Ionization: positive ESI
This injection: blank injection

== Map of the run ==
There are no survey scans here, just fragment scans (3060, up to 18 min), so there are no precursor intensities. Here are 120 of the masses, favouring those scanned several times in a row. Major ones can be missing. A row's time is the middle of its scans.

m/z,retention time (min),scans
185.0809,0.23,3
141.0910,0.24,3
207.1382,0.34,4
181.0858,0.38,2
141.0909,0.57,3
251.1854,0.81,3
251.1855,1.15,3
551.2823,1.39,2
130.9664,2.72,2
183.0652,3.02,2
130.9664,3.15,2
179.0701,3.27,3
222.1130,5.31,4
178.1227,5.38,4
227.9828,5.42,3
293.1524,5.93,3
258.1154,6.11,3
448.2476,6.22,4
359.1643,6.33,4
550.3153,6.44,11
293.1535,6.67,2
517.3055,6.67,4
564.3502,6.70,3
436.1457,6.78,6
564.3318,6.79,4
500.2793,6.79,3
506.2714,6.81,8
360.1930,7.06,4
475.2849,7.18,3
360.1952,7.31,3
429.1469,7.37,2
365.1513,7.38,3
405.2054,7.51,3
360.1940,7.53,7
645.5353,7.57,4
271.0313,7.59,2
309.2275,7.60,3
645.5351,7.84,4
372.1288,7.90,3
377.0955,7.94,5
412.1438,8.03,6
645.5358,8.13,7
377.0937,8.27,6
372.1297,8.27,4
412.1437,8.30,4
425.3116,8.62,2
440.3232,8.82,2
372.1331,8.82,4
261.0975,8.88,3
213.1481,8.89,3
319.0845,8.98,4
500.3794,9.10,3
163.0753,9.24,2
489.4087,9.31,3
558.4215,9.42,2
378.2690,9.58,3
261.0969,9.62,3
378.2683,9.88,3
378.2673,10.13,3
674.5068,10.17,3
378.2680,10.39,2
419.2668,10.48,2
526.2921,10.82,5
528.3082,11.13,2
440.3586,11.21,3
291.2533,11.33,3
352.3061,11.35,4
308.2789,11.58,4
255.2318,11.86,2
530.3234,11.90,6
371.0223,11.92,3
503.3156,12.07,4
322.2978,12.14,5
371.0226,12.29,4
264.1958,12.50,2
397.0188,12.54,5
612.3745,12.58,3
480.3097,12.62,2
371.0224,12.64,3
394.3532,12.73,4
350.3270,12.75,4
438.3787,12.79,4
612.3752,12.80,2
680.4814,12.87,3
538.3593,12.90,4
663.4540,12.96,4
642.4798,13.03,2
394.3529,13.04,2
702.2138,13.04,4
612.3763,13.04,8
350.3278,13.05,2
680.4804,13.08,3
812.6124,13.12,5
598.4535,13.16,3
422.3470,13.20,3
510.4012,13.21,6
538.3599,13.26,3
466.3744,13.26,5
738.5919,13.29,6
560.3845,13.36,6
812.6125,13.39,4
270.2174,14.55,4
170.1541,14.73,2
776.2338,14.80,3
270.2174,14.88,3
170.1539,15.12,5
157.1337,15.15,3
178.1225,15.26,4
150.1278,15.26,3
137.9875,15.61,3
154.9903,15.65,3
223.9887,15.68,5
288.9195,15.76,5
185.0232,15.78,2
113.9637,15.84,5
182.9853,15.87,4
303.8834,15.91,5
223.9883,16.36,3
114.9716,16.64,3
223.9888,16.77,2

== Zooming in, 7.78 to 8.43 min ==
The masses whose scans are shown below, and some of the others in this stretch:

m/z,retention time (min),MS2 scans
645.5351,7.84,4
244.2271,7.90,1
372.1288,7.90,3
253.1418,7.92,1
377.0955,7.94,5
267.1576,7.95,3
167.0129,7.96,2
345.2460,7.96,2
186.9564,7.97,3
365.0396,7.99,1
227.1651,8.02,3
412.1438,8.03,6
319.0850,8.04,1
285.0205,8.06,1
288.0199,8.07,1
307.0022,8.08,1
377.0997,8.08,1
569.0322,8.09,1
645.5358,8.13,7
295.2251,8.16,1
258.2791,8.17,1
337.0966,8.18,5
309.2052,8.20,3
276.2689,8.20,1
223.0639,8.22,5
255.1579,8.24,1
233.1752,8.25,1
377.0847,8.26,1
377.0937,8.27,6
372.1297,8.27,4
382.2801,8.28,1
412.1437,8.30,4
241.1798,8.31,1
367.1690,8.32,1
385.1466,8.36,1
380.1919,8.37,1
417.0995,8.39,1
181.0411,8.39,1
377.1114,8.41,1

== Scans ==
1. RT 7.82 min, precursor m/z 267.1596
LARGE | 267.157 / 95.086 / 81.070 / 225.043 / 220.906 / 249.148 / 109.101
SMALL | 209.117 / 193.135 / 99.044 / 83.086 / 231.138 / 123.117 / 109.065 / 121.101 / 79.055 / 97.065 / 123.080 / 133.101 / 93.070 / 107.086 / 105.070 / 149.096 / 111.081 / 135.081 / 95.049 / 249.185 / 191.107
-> Composition C15H23O4+; not identified further. (p = 0.99).
Peak assignments: 79.055 C6H7+; 81.070 C6H9+; 83.086 C6H11+; 93.070 C7H9+; 95.049 C6H7O+; 95.086 C7H11+; 97.065 C6H9O+; 99.044 C5H7O2+; 105.070 C8H9+; 107.086 C8H11+; 109.065 C7H9O+; 109.101 C8H13+; 111.081 C7H11O+; 121.101 C9H13+; 123.080 C8H11O+; 123.117 C9H15+; 133.101 C10H13+; 135.081 C9H11O+; 149.096 C10H13O+; 191.107 C12H15O2+; 209.117 C12H17O3+; 231.138 C15H19O2+; 249.148 C15H21O3+; 267.157 C15H23O4+ precursor

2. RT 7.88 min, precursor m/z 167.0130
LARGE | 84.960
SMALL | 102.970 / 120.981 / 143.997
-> Likely inorganic or metal-containing ion. (p = 0.80)

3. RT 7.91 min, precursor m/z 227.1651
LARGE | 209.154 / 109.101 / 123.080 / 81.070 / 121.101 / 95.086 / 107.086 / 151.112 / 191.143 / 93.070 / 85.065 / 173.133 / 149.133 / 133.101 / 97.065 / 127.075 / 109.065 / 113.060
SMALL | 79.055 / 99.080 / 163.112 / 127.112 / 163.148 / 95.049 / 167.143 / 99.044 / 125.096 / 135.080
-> Composition C13H23O3+; not identified further. (p = 1.00).
Peak assignments: 79.055 C6H7+; 81.070 C6H9+; 85.065 C5H9O+; 93.070 C7H9+; 95.049 C6H7O+; 95.086 C7H11+; 97.065 C6H9O+; 99.044 C5H7O2+; 99.080 C6H11O+; 107.086 C8H11+; 109.065 C7H9O+; 109.101 C8H13+; 113.060 C6H9O2+; 121.101 C9H13+; 123.080 C8H11O+; 125.096 C8H13O+; 127.075 C7H11O2+; 127.112 C8H15O+; 133.101 C10H13+; 149.133 C11H17+; 151.112 C10H15O+; 163.112 C11H15O+; 163.148 C12H19+; 167.143 C11H19O+; 173.133 C13H17+; 191.143 C13H19O+; 209.154 C13H21O2+

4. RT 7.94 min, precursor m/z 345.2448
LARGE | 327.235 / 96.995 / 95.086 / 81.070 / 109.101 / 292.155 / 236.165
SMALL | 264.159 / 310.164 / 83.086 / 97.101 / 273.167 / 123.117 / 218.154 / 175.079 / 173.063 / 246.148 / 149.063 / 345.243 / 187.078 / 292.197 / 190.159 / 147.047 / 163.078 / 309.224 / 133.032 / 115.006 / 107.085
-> Formula candidates: C19H37O3S+ 0.19. Neutral losses: H2O to 327.235. Small ions: 109.101 C8H13+, 97.101 C7H13+, 83.086 C6H11+, 81.070 C6H9+.

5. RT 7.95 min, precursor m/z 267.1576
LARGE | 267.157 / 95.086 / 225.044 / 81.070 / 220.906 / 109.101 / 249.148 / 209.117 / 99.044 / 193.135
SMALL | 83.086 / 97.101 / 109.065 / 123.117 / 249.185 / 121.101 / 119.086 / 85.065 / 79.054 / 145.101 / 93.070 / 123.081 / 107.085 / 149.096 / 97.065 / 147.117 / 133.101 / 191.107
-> Composition C15H23O4+; not identified further. (p = 0.99).
Peak assignments: 79.054 C6H7+; 81.070 C6H9+; 83.086 C6H11+; 85.065 C5H9O+; 93.070 C7H9+; 95.086 C7H11+; 97.065 C6H9O+; 97.101 C7H13+; 99.044 C5H7O2+; 107.085 C8H11+; 109.065 C7H9O+; 109.101 C8H13+; 119.086 C9H11+; 121.101 C9H13+; 123.081 C8H11O+; 123.117 C9H15+; 133.101 C10H13+; 145.101 C11H13+; 147.117 C11H15+; 149.096 C10H13O+; 191.107 C12H15O2+; 209.117 C12H17O3+; 249.148 C15H21O3+; 267.157 C15H23O4+ precursor

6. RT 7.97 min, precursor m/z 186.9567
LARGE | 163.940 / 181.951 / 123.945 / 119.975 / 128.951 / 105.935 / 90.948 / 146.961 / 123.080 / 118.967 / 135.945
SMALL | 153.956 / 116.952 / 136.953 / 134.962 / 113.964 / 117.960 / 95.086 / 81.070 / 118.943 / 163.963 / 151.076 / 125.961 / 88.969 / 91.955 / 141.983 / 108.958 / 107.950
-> Likely inorganic or metal-containing ion. (p = 0.80)

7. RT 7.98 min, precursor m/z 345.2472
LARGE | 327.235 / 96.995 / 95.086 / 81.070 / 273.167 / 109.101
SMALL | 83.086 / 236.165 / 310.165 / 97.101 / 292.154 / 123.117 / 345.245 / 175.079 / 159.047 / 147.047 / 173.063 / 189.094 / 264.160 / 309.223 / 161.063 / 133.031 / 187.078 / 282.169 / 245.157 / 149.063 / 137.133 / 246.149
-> Formula candidates: C19H37O3S+ 0.13. Neutral losses: H2O to 327.235. Small ions: 137.133 C10H17+, 109.101 C8H13+, 97.101 C7H13+, 95.086 C7H11+, 83.086 C6H11+, 81.070 C6H9+.

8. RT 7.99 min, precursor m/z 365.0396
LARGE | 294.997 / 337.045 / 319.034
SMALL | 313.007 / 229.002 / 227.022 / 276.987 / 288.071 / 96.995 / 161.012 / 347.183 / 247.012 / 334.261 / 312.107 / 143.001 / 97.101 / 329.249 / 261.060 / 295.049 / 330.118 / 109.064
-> Formula candidates: C10H13N4O9S+ 0.27. Neutral losses: CO to 337.045, CH2O2 to 319.034. Small ions: 97.101 C7H13+.

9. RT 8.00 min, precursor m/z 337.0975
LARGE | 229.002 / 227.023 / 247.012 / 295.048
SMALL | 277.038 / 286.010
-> Unassigned.

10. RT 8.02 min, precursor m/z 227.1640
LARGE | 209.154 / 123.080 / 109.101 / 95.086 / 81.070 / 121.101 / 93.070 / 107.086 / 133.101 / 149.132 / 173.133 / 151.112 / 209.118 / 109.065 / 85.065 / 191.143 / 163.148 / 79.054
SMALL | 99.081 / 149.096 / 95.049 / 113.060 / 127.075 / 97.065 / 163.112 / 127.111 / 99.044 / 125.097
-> Composition C13H23O3+; not identified further. (p = 1.00).
Peak assignments: 79.054 C6H7+; 81.070 C6H9+; 85.065 C5H9O+; 93.070 C7H9+; 95.049 C6H7O+; 95.086 C7H11+; 97.065 C6H9O+; 99.044 C5H7O2+; 99.081 C6H11O+; 107.086 C8H11+; 109.065 C7H9O+; 109.101 C8H13+; 113.060 C6H9O2+; 121.101 C9H13+; 123.080 C8H11O+; 125.097 C8H13O+; 127.075 C7H11O2+; 127.111 C8H15O+; 133.101 C10H13+; 149.096 C10H13O+; 149.132 C11H17+; 151.112 C10H15O+; 163.112 C11H15O+; 163.148 C12H19+; 173.133 C13H17+; 191.143 C13H19O+; 209.154 C13H21O2+

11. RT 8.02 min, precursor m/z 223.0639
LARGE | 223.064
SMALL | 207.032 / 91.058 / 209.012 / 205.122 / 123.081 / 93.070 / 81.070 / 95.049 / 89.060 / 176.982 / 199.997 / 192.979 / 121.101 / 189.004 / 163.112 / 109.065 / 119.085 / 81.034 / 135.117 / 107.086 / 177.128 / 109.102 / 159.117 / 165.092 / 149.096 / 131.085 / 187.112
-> Small ions: 107.086 C8H11+, 93.070 C7H9+, 89.060 C4H9O2+, 81.070 C6H9+. Often a marker: 89.060 (polyethylene glycol unit); isomers are possible.

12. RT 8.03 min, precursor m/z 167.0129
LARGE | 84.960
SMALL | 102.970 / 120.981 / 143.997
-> Likely inorganic or metal-containing ion. (p = 0.80)

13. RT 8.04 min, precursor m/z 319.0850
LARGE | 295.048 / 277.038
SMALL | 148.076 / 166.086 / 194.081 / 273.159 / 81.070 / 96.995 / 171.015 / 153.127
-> Neutral losses: C3H6 to 277.038. Small ions: 81.070 C6H9+.

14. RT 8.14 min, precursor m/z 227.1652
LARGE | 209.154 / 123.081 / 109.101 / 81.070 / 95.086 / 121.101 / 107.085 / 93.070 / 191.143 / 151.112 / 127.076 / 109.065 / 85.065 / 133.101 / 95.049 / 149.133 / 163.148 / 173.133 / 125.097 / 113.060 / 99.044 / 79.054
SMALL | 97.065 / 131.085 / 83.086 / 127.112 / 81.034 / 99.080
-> Composition C13H23O3+; not identified further. (p = 1.00).
Peak assignments: 79.054 C6H7+; 81.034 C5H5O+; 81.070 C6H9+; 83.086 C6H11+; 85.065 C5H9O+; 93.070 C7H9+; 95.049 C6H7O+; 95.086 C7H11+; 97.065 C6H9O+; 99.044 C5H7O2+; 99.080 C6H11O+; 107.085 C8H11+; 109.065 C7H9O+; 109.101 C8H13+; 113.060 C6H9O2+; 121.101 C9H13+; 123.081 C8H11O+; 125.097 C8H13O+; 127.076 C7H11O2+; 127.112 C8H15O+; 131.085 C10H11+; 133.101 C10H13+; 149.133 C11H17+; 151.112 C10H15O+; 163.148 C12H19+; 173.133 C13H17+; 191.143 C13H19O+; 209.154 C13H21O2+

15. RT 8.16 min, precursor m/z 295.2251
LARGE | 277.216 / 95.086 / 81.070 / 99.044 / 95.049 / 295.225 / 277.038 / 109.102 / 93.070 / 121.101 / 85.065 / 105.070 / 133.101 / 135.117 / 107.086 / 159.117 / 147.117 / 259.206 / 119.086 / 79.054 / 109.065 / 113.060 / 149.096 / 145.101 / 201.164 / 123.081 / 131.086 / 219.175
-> Composition C18H31O3+; not identified further. (p = 0.98).
Peak assignments: 79.054 C6H7+; 81.070 C6H9+; 85.065 C5H9O+; 93.070 C7H9+; 95.049 C6H7O+; 95.086 C7H11+; 99.044 C5H7O2+; 105.070 C8H9+; 107.086 C8H11+; 109.065 C7H9O+; 109.102 C8H13+; 113.060 C6H9O2+; 119.086 C9H11+; 121.101 C9H13+; 123.081 C8H11O+; 131.086 C10H11+; 133.101 C10H13+; 135.117 C10H15+; 145.101 C11H13+; 147.117 C11H15+; 149.096 C10H13O+; 159.117 C12H15+; 201.164 C15H21+; 219.175 C15H23O+; 259.206 C18H27O+; 277.216 C18H29O2+; 295.225 C18H31O3+ precursor

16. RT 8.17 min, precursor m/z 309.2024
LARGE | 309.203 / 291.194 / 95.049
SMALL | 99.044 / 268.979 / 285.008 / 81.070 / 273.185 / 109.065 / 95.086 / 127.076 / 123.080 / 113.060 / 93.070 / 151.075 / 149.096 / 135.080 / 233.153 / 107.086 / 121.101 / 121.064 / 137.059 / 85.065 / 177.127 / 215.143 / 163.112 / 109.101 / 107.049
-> Formula candidates: C13H29N2O6+ 0.29. Small ions: 121.101 C9H13+, 109.101 C8H13+, 95.086 C7H11+, 81.070 C6H9+.

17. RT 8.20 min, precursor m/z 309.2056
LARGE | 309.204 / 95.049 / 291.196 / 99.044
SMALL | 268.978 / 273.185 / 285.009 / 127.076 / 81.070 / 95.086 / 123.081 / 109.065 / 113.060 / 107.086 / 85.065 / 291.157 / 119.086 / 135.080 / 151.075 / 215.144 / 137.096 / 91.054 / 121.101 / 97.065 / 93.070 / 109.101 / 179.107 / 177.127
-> Composition C18H29O4+; not identified further. (p = 0.96).
Peak assignments: 81.070 C6H9+; 85.065 C5H9O+; 91.054 C7H7+; 93.070 C7H9+; 95.049 C6H7O+; 95.086 C7H11+; 97.065 C6H9O+; 99.044 C5H7O2+; 107.086 C8H11+; 109.065 C7H9O+; 109.101 C8H13+; 113.060 C6H9O2+; 119.086 C9H11+; 121.101 C9H13+; 123.081 C8H11O+; 127.076 C7H11O2+; 135.080 C9H11O+; 137.096 C9H13O+; 151.075 C9H11O2+; 177.127 C12H17O+; 179.107 C11H15O2+; 215.144 C15H19O+; 273.185 C18H25O2+; 291.196 C18H27O3+; 309.204 C18H29O4+ precursor

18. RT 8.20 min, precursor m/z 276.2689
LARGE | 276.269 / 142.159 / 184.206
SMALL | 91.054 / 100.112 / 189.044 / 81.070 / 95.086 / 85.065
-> [M]+ of C19H34N; best candidate, uncertain: Benzyl-tributylammonium, CCCC[N+](CCCC)(CCCC)Cc1ccccc1. (p = 0.58). Class: Benzene and substituted derivatives.
Chance of each structure for C19H34N [M]+: Benzyl-tributylammonium, CCCC[N+](CCCC)(CCCC)Cc1ccccc1: 58%; something else: 42%
Peak assignments: 81.070 C6H9+; 91.054 C7H7+; 95.086 C7H11+; 100.112 C6H14N+; 142.159 C9H20N+; 184.206 C12H26N+; 276.269 C19H34N+ precursor

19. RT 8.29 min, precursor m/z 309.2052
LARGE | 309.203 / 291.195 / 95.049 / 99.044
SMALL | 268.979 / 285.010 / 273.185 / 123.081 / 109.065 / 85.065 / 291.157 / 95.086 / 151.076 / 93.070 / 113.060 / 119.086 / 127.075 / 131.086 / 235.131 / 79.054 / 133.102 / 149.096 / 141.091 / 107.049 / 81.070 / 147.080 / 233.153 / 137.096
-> Composition C18H29O4+; not identified further. (p = 0.90).
Peak assignments: 79.054 C6H7+; 81.070 C6H9+; 85.065 C5H9O+; 93.070 C7H9+; 95.049 C6H7O+; 95.086 C7H11+; 99.044 C5H7O2+; 107.049 C7H7O+; 109.065 C7H9O+; 113.060 C6H9O2+; 119.086 C9H11+; 123.081 C8H11O+; 127.075 C7H11O2+; 131.086 C10H11+; 133.102 C10H13+; 137.096 C9H13O+; 141.091 C8H13O2+; 147.080 C10H11O+; 149.096 C10H13O+; 151.076 C9H11O2+; 233.153 C15H21O2+; 235.131 C14H19O3+; 273.185 C18H25O2+; 291.195 C18H27O3+; 309.203 C18H29O4+ precursor

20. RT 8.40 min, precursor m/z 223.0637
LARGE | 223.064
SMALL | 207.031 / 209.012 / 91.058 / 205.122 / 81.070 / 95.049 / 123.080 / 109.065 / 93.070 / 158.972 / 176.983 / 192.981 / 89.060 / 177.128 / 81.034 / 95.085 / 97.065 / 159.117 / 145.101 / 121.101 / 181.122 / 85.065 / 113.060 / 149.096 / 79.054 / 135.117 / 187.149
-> Small ions: 89.060 C4H9O2+, 79.054 C6H7+. Often a marker: 89.060 (polyethylene glycol unit); isomers are possible.

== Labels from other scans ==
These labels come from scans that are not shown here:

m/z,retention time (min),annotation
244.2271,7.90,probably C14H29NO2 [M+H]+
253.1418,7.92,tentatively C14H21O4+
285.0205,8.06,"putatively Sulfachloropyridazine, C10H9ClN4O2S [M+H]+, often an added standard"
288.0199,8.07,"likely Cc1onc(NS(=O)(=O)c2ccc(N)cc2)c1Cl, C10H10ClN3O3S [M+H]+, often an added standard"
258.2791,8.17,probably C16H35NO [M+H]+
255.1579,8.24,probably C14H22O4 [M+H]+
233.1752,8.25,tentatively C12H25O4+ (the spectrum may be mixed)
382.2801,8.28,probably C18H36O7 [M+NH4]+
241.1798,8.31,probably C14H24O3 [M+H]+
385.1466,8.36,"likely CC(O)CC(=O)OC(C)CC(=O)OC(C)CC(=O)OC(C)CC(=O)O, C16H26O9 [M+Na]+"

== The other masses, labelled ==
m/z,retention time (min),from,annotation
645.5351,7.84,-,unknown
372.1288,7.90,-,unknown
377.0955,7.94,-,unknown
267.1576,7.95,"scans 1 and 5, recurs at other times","C15H23O4+ (perhaps background, or a peak's tail)"
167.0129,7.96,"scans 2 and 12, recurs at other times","probably an inorganic or metal-containing ion (perhaps background, or a peak's tail)"
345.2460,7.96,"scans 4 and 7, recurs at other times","unknown (perhaps background, or a peak's tail)"
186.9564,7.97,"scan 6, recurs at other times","probably an inorganic or metal-containing ion (perhaps background, or a peak's tail)"
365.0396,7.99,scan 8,unknown
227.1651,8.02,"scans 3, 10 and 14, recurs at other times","C13H23O3+ (perhaps background, or a peak's tail)"
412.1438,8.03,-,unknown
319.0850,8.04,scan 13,unknown
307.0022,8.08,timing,"probably [M+Na]+ of the molecule that gives 285.0205 (putatively Sulfachloropyridazine), often an added standard"
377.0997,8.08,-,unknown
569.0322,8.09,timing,"probably [2M+H]+ of the molecule that gives 285.0205 (putatively Sulfachloropyridazine), often an added standard"
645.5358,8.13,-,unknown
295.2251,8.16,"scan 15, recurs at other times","C18H31O3+ (perhaps background, or a peak's tail)"
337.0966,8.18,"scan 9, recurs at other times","unknown (perhaps background, or a peak's tail)"
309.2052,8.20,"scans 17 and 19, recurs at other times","C18H29O4+ (perhaps background, or a peak's tail)"
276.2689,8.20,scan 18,"tentatively Benzyl-tributylammonium, C19H34N [M]+, usually a lab contaminant"
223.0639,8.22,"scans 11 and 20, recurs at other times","unknown (perhaps background, or a peak's tail)"
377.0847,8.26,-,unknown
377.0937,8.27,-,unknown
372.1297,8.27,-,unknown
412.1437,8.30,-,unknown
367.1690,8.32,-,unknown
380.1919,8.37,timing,probably [M+NH4]+ of the molecule that gives 385.1466 (C16H26O9)
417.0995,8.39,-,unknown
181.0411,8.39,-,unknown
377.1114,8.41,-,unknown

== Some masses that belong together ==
- At 8.06 min, 3 masses probably come from one molecule, putatively Sulfachloropyridazine (C10H9ClN4O2S), often an added standard: 285.0205 [M+H]+, 307.0022 [M+Na]+ and 569.0322 [2M+H]+.
- At 8.36 min, 2 masses probably come from one molecule, likely CC(O)CC(=O)OC(C)CC(=O)OC(C)CC(=O)OC(C)CC(=O)O (C16H26O9): 385.1466 [M+Na]+ and 380.1919 [M+NH4]+.